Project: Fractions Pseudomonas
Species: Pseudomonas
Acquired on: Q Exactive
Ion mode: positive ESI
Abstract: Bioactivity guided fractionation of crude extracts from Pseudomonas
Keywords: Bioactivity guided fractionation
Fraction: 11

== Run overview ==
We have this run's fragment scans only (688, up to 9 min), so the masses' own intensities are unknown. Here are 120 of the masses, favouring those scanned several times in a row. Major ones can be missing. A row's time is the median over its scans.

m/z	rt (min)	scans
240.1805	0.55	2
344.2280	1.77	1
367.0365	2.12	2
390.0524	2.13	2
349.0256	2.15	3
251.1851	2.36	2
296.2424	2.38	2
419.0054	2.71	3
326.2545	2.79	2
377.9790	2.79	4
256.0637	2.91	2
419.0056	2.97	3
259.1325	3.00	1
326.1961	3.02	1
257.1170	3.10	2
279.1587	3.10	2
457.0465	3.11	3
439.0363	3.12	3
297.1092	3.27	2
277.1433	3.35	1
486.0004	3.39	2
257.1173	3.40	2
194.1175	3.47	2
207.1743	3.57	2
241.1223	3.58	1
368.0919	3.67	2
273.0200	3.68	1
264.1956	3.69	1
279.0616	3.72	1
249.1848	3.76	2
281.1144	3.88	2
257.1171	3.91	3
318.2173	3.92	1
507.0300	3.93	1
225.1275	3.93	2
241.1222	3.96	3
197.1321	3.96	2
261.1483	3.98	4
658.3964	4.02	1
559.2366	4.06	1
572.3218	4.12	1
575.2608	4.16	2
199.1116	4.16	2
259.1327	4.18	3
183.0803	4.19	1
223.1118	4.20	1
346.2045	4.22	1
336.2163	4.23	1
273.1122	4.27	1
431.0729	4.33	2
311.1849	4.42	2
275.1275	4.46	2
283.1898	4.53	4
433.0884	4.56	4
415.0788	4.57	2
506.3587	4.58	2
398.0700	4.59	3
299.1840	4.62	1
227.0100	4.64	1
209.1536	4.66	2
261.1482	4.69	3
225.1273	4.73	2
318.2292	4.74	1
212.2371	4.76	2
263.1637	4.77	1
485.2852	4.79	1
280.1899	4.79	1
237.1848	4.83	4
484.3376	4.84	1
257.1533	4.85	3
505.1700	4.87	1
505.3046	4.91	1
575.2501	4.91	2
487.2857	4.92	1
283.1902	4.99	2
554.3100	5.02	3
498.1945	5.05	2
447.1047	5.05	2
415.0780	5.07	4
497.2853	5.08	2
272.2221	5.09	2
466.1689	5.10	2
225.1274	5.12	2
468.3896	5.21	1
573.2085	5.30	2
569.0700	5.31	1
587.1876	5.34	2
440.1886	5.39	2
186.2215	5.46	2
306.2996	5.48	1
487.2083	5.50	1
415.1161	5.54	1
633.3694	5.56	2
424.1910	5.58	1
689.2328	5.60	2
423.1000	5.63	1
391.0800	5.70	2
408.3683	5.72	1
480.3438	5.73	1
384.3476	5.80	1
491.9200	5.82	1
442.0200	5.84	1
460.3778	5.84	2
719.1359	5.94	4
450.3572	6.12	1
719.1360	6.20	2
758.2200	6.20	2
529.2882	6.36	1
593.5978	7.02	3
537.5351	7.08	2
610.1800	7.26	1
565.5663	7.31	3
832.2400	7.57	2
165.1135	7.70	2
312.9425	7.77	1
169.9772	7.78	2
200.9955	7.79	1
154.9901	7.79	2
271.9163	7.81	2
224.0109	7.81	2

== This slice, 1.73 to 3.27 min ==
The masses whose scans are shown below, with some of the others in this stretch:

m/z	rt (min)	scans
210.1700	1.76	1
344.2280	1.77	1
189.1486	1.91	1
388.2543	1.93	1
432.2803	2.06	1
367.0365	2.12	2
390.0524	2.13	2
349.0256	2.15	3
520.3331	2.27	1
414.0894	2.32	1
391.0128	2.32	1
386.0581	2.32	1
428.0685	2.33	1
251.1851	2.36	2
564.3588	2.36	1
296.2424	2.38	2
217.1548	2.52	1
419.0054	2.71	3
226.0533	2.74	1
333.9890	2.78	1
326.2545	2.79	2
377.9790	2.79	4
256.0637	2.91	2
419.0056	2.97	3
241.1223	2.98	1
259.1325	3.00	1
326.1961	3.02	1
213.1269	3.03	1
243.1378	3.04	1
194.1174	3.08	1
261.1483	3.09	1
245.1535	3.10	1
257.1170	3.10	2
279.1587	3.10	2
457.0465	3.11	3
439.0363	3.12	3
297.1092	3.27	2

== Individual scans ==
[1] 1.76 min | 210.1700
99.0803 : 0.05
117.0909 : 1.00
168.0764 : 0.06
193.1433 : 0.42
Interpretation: Ion C9H24NO4+, likely [M+NH4]+ of C9H20O4; structure open.
Annotated peaks:
193.1433 = C9H21O4+
117.0909 = C6H13O2+
99.0803 = C6H11O+
Possible structures for C9H20O4 [M+NH4]+ (probability):
1-[2-(2-hydroxypropoxy)propoxy]propan-2-ol, CC(O)COCC(C)OCC(C)O 0.12
3-[3-(3-hydroxypropoxy)propoxy]propan-1-ol, OCCCOCCCOCCCO 0.08
something else 0.80

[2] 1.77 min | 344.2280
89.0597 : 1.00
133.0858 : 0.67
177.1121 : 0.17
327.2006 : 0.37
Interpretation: [M+NH4]+ of C14H30O8: heptaethylene glycol, OCCOCCOCCOCCOCCOCCOCCO.
Annotated peaks:
327.2006 = C14H31O8+
177.1121 = C8H17O4+ (piece *CCOCCOCCOCCO)
133.0858 = C6H13O3+ (piece *CCOCCOCCO)
89.0597 = C4H9O2+ (piece *CCOCCO)
Possible structures for C14H30O8 [M+NH4]+ (probability):
heptaethylene glycol, OCCOCCOCCOCCOCCOCCOCCO 0.96
something else 0.04

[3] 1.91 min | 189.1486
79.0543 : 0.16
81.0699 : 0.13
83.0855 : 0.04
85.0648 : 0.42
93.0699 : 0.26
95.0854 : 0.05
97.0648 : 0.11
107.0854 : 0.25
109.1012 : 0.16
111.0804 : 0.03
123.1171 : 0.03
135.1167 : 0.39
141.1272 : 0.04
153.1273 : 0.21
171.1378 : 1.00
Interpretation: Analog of gamma-Decalactone (CCCCCCC1CCC(=O)O1); mass difference +18.0106, +H2O. That gives C10H21O3+. The link is tentative.
Annotated peaks:
171.1378 = C10H19O2+
153.1273 = C10H17O+
135.1167 = C10H15+
111.0804 = C7H11O+
109.1012 = C8H13+
107.0854 = C8H11+
97.0648 = C6H9O+
95.0854 = C7H11+
93.0699 = C7H9+
85.0648 = C5H9O+
83.0855 = C6H11+
81.0699 = C6H9+
79.0543 = C6H7+

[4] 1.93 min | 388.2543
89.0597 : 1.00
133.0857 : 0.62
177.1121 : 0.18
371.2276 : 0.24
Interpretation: [M+NH4]+ of C16H34O9: Octaethylene glycol, OCCOCCOCCOCCOCCOCCOCCOCCO.
Annotated peaks:
371.2276 = C16H35O9+
177.1121 = C8H17O4+ (piece *CCOCCOCCOCCO)
133.0857 = C6H13O3+ (piece *CCOCCOCCO)
89.0597 = C4H9O2+ (piece *CCOCCO)
Possible structures for C16H34O9 [M+NH4]+ (probability):
Octaethylene glycol, OCCOCCOCCOCCOCCOCCOCCOCCO 0.91
something else 0.09

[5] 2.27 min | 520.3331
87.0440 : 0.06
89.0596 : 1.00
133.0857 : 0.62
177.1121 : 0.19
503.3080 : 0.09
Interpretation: Neutral formula C22H46O12 ([M+NH4]+); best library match undecaethylene glycol, SMILES OCCOCCOCCOCCOCCOCCOCCOCCOCCOCCOCCO.
Annotated peaks:
503.3080 = C22H47O12+
177.1121 = C8H17O4+ (piece *CCOCCOCCOCCO)
133.0857 = C6H13O3+ (piece *CCOCCOCCO)
89.0596 = C4H9O2+ (piece *CCOCCO)
87.0440 = C4H7O2+

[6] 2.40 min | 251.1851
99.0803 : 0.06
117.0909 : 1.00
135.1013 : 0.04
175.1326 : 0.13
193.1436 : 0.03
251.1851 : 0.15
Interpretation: Ion formula C12H27O5+; adduct and structure open. Class: Organooxygen compounds.
Annotated peaks:
251.1851 = precursor
175.1326 = C9H19O3+
117.0909 = C6H13O2+
99.0803 = C6H11O+

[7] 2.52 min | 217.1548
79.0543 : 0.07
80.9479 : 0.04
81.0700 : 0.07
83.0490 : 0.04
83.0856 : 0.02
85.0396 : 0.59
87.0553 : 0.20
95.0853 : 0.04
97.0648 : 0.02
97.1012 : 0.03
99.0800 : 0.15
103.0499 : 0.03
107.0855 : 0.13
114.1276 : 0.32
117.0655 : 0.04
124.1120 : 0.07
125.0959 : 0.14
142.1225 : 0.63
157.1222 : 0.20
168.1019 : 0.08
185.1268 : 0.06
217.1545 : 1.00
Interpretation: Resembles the [M+NH4]+ spectrum of prima-1 (O=C1C2CCN(CC2)C1(CO)CO, m/z 203.1390); the precursor differs by +CH2. Formula C10H17NO3, [M+NH4]+. Treat the relationship as a lead only.
Annotated peaks:
217.1545 = precursor
168.1019 = C9H14NO2+
157.1222 = C9H17O2+
142.1225 = C8H16NO+
125.0959 = C8H13O+
124.1120 = C8H14N+
114.1276 = C7H16N+
107.0855 = C8H11+
103.0499 = C3H7N2O2+
99.0800 = C6H11O+
97.1012 = C7H13+
97.0648 = C6H9O+
95.0853 = C7H11+
87.0553 = C3H7N2O+
85.0396 = C3H5N2O+
83.0856 = C6H11+
83.0490 = C5H7O+
81.0700 = C6H9+
79.0543 = C6H7+

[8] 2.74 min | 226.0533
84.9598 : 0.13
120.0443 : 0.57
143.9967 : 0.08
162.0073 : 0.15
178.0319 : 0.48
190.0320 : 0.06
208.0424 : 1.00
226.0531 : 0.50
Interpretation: Ion C10H12NO3S+, likely [M+H]+ of C10H11NO3S; structure open.
Annotated peaks:
226.0531 = precursor
208.0424 = C10H10NO2S+
190.0320 = C10H8NOS+
178.0319 = C9H8NOS+
120.0443 = C7H6NO+
Possible structures for C10H11NO3S [M+H]+ (probability):
OCC1N=C(c2ccccc2O)SC1O (in silico) 0.05
Oc1ccccc1C1=NC(C(O)O)CS1 (in silico) 0.04
OCC1(O)CSC(c2ccccc2O)=N1 (in silico) 0.03
something else 0.88

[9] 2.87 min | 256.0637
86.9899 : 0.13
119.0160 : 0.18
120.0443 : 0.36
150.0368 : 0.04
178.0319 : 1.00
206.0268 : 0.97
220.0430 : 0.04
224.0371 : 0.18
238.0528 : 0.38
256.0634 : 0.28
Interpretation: Ion C11H14NO4S+, likely [M+H]+ of C11H13NO4S; structure open.
Annotated peaks:
256.0634 = precursor
238.0528 = C11H12NO3S+
224.0371 = C10H10NO3S+
206.0268 = C10H8NO2S+
178.0319 = C9H8NOS+
120.0443 = C7H6NO+
119.0160 = C4H7O2S+
86.9899 = C3H3OS+

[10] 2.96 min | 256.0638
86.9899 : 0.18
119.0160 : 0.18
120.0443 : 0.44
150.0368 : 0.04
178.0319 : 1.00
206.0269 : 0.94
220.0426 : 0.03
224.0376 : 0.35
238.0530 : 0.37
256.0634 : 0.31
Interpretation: Ion C11H14NO4S+, likely [M+H]+ of C11H13NO4S; structure open.
Annotated peaks:
256.0634 = precursor
238.0530 = C11H12NO3S+
224.0376 = C10H10NO3S+
206.0269 = C10H8NO2S+
178.0319 = C9H8NOS+
120.0443 = C7H6NO+
119.0160 = C4H7O2S+
86.9899 = C3H3OS+

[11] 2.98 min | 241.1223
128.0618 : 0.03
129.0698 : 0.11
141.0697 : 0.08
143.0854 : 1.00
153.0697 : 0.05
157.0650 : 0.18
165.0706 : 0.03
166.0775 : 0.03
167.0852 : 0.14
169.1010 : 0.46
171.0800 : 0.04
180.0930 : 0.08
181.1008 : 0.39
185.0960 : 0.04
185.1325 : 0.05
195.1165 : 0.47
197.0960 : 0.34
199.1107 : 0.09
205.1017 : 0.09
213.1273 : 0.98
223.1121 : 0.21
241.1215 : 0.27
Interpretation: Ion formula C16H17O2+; adduct and structure open.
Annotated peaks:
241.1215 = precursor
223.1121 = C16H15O+
213.1273 = C15H17O+
205.1017 = C16H13+
199.1107 = C14H15O+
197.0960 = C14H13O+
195.1165 = C15H15+
185.1325 = C14H17+
181.1008 = C14H13+
171.0800 = C12H11O+
169.1010 = C13H13+
167.0852 = C13H11+
157.0650 = C11H9O+
153.0697 = C12H9+
143.0854 = C11H11+
141.0697 = C11H9+
129.0698 = C10H9+

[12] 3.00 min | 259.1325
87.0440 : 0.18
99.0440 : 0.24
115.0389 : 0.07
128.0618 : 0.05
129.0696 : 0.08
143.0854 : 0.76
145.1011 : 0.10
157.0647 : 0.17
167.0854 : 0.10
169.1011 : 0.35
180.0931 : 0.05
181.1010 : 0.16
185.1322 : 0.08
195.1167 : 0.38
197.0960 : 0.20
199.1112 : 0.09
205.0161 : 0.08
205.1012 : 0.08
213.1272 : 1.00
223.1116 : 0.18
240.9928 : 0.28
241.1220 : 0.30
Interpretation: Ion formula C16H19O3+; adduct and structure open.
Annotated peaks:
241.1220 = C16H17O2+
223.1116 = C16H15O+
213.1272 = C15H17O+
205.1012 = C16H13+
199.1112 = C14H15O+
197.0960 = C14H13O+
195.1167 = C15H15+
185.1322 = C14H17+
181.1010 = C14H13+
169.1011 = C13H13+
167.0854 = C13H11+
157.0647 = C11H9O+
145.1011 = C11H13+
143.0854 = C11H11+
129.0696 = C10H9+
115.0389 = C5H7O3+
99.0440 = C5H7O2+
87.0440 = C4H7O2+

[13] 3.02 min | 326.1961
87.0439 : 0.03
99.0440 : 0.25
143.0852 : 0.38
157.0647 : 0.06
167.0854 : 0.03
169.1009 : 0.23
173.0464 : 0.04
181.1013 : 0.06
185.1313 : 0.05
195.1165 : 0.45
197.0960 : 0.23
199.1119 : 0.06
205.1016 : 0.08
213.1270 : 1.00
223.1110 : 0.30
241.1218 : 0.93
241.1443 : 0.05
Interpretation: Ion formula probably C17H28NO5+.
Annotated peaks:
241.1443 = C13H21O4+
241.1218 = C16H17O2+
223.1110 = C16H15O+
213.1270 = C15H17O+
199.1119 = C14H15O+
197.0960 = C14H13O+
195.1165 = C15H15+
181.1013 = C14H13+
169.1009 = C13H13+
157.0647 = C11H9O+
143.0852 = C11H11+
99.0440 = C5H7O2+

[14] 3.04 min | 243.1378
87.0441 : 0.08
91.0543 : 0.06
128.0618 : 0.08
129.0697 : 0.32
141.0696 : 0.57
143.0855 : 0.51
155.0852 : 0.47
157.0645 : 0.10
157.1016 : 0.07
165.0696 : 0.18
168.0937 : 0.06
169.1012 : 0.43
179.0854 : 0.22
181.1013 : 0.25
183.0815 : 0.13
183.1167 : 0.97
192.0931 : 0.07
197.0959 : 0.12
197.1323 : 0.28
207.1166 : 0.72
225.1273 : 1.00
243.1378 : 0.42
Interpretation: Ion formula C16H19O2+; adduct and structure open.
Annotated peaks:
243.1378 = precursor
225.1273 = C16H17O+
207.1166 = C16H15+
197.1323 = C15H17+
197.0959 = C14H13O+
183.1167 = C14H15+
181.1013 = C14H13+
179.0854 = C14H11+
169.1012 = C13H13+
165.0696 = C13H9+
157.1016 = C12H13+
157.0645 = C11H9O+
155.0852 = C12H11+
143.0855 = C11H11+
141.0696 = C11H9+
129.0697 = C10H9+
91.0543 = C7H7+
87.0441 = C4H7O2+

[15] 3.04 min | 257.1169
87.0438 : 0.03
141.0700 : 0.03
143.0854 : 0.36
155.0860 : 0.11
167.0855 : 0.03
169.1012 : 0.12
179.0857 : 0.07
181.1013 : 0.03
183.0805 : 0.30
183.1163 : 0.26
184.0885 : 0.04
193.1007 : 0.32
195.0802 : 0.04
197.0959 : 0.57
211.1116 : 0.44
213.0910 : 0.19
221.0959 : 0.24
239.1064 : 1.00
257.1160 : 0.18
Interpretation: Ion formula C16H17O3+; adduct and structure open.
Annotated peaks:
257.1160 = precursor
239.1064 = C16H15O2+
221.0959 = C16H13O+
213.0910 = C14H13O2+
211.1116 = C15H15O+
197.0959 = C14H13O+
195.0802 = C14H11O+
193.1007 = C15H13+
183.1163 = C14H15+
183.0805 = C13H11O+
179.0857 = C14H11+
169.1012 = C13H13+
155.0860 = C12H11+
143.0854 = C11H11+

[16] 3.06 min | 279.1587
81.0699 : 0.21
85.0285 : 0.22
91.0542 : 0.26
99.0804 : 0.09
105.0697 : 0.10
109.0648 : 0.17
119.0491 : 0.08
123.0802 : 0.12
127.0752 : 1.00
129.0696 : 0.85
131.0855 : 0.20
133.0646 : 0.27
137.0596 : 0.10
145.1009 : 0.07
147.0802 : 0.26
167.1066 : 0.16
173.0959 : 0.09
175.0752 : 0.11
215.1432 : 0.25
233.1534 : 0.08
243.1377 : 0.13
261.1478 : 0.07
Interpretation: Ion formula C16H23O4+; adduct and structure open.
Annotated peaks:
261.1478 = C16H21O3+
243.1377 = C16H19O2+
233.1534 = C15H21O2+
215.1432 = C15H19O+
175.0752 = C11H11O2+
173.0959 = C12H13O+
167.1066 = C10H15O2+
147.0802 = C10H11O+
145.1009 = C11H13+
137.0596 = C8H9O2+
133.0646 = C9H9O+
131.0855 = C10H11+
129.0696 = C10H9+
127.0752 = C7H11O2+
123.0802 = C8H11O+
119.0491 = C8H7O+
109.0648 = C7H9O+
105.0697 = C8H9+
99.0804 = C6H11O+
91.0542 = C7H7+
85.0285 = C4H5O2+
81.0699 = C6H9+

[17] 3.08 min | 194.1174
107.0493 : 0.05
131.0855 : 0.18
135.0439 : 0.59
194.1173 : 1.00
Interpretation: Ion formula C11H16NO2+; adduct and structure open.
Annotated peaks:
194.1173 = precursor
135.0439 = C8H7O2+
131.0855 = C10H11+
107.0493 = C7H7O+

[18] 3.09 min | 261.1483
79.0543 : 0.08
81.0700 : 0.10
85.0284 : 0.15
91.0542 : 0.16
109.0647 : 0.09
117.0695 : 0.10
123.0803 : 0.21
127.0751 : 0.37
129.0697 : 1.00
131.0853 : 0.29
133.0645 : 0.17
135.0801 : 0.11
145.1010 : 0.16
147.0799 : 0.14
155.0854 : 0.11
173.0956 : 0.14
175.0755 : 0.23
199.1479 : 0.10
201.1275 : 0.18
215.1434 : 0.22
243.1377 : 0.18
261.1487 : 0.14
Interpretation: Ion formula C16H21O3+; adduct and structure open.
Annotated peaks:
261.1487 = precursor
243.1377 = C16H19O2+
215.1434 = C15H19O+
201.1275 = C14H17O+
199.1479 = C15H19+
175.0755 = C11H11O2+
173.0956 = C12H13O+
155.0854 = C12H11+
147.0799 = C10H11O+
145.1010 = C11H13+
135.0801 = C9H11O+
133.0645 = C9H9O+
131.0853 = C10H11+
129.0697 = C10H9+
127.0751 = C7H11O2+
123.0803 = C8H11O+
117.0695 = C9H9+
109.0647 = C7H9O+
91.0542 = C7H7+
85.0284 = C4H5O2+
81.0700 = C6H9+
79.0543 = C6H7+

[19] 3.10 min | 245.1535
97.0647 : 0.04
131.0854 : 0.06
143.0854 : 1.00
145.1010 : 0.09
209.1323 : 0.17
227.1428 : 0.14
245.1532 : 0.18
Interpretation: Ion formula C16H21O2+; adduct and structure open.
Annotated peaks:
245.1532 = precursor
227.1428 = C16H19O+
209.1323 = C16H17+
145.1010 = C11H13+
143.0854 = C11H11+
131.0854 = C10H11+
97.0647 = C6H9O+

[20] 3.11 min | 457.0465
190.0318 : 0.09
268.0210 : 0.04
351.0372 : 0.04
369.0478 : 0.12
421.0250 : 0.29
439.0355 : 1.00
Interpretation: Formula only (level 4): C14H7F3N8O7, [M+H]+.
Annotated peaks:
439.0355 = C14H6F3N8O6+

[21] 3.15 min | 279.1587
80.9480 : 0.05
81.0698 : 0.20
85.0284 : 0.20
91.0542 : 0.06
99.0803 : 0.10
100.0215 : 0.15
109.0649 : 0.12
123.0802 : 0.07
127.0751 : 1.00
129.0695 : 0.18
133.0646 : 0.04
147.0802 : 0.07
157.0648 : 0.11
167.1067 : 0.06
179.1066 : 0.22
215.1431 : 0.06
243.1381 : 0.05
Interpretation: Ion C16H23O4+, likely [M+H]+ of C16H22O4; structure open.
Annotated peaks:
243.1381 = C16H19O2+
215.1431 = C15H19O+
179.1066 = C11H15O2+
167.1067 = C10H15O2+
147.0802 = C10H11O+
129.0695 = C10H9+
127.0751 = C7H11O2+
123.0802 = C8H11O+
109.0649 = C7H9O+
99.0803 = C6H11O+
91.0542 = C7H7+
85.0284 = C4H5O2+
81.0698 = C6H9+

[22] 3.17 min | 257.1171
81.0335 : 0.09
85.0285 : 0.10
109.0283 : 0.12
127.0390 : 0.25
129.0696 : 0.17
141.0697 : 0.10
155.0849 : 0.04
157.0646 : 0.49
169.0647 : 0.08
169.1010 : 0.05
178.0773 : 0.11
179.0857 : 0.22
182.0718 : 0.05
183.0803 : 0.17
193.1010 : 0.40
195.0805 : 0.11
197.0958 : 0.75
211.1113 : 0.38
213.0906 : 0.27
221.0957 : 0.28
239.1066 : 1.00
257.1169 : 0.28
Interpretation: Ion formula C16H17O3+; adduct and structure open.
Annotated peaks:
257.1169 = precursor
239.1066 = C16H15O2+
221.0957 = C16H13O+
213.0906 = C14H13O2+
211.1113 = C15H15O+
197.0958 = C14H13O+
195.0805 = C14H11O+
193.1010 = C15H13+
183.0803 = C13H11O+
179.0857 = C14H11+
178.0773 = C14H10+•
169.1010 = C13H13+
169.0647 = C12H9O+
157.0646 = C11H9O+
155.0849 = C12H11+
141.0697 = C11H9+
129.0696 = C10H9+
127.0390 = C6H7O3+
109.0283 = C6H5O2+
85.0285 = C4H5O2+
81.0335 = C5H5O+

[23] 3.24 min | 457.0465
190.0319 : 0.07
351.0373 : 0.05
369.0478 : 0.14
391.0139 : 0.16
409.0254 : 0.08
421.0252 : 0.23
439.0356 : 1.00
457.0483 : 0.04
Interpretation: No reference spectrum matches. Formula candidates: C22H14N2NaO6S+, score 0.19; C18H18ClN2O8S+, score 0.08. Losses from the precursor: H2O to 439.0356, 2 H2O to 421.0252.

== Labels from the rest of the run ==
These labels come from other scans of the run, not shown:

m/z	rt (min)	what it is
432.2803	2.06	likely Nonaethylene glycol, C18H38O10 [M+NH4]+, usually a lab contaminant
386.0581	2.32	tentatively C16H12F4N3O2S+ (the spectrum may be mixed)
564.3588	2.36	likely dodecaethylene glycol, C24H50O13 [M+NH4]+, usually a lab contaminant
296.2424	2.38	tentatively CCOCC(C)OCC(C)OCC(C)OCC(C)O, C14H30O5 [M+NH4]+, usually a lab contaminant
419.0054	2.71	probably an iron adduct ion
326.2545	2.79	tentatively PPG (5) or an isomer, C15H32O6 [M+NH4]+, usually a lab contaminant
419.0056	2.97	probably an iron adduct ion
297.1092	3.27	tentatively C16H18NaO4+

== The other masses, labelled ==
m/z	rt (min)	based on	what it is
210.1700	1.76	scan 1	probably C9H20O4 [M+NH4]+
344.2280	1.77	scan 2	heptaethylene glycol, C14H30O8 [M+NH4]+, usually a lab contaminant
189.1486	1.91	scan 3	C10H21O3+
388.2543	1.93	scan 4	Octaethylene glycol, C16H34O9 [M+NH4]+, usually a lab contaminant
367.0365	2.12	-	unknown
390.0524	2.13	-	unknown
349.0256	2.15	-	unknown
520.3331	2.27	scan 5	putatively undecaethylene glycol, C22H46O12 [M+NH4]+, usually a lab contaminant
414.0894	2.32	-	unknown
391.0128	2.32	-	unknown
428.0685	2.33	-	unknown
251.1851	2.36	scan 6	C12H27O5+
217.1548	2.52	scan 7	probably C10H17NO3 [M+NH4]+
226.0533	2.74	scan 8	probably C10H11NO3S [M+H]+
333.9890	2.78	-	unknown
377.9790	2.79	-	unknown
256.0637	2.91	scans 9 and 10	probably C11H13NO4S [M+H]+
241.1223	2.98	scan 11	C16H17O2+
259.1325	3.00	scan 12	C16H19O3+
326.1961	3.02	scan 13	tentatively C17H28NO5+
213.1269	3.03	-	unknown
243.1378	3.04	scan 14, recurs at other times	C16H19O2+ (perhaps background, or a peak's tail)
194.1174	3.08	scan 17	C11H16NO2+
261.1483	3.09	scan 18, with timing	probably [M+H-H2O]+ of the molecule that gives 279.1587 (C16H22O4)
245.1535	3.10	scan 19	C16H21O2+
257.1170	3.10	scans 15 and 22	C16H17O3+
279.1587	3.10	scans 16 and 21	probably C16H22O4 [M+H]+
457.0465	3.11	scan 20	probably C14H7F3N8O7 [M+H]+
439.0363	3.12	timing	probably [M+H-H2O]+ of the molecule that gives 457.0465 (C14H7F3N8O7)

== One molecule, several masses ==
- At 3.10 min, 2 masses probably come from one molecule, C16H22O4: 279.1587 [M+H]+ and 261.1483 [M+H-H2O]+.
- At 3.11 min, 2 masses probably come from one molecule, C14H7F3N8O7: 457.0465 [M+H]+ and 439.0363 [M+H-H2O]+.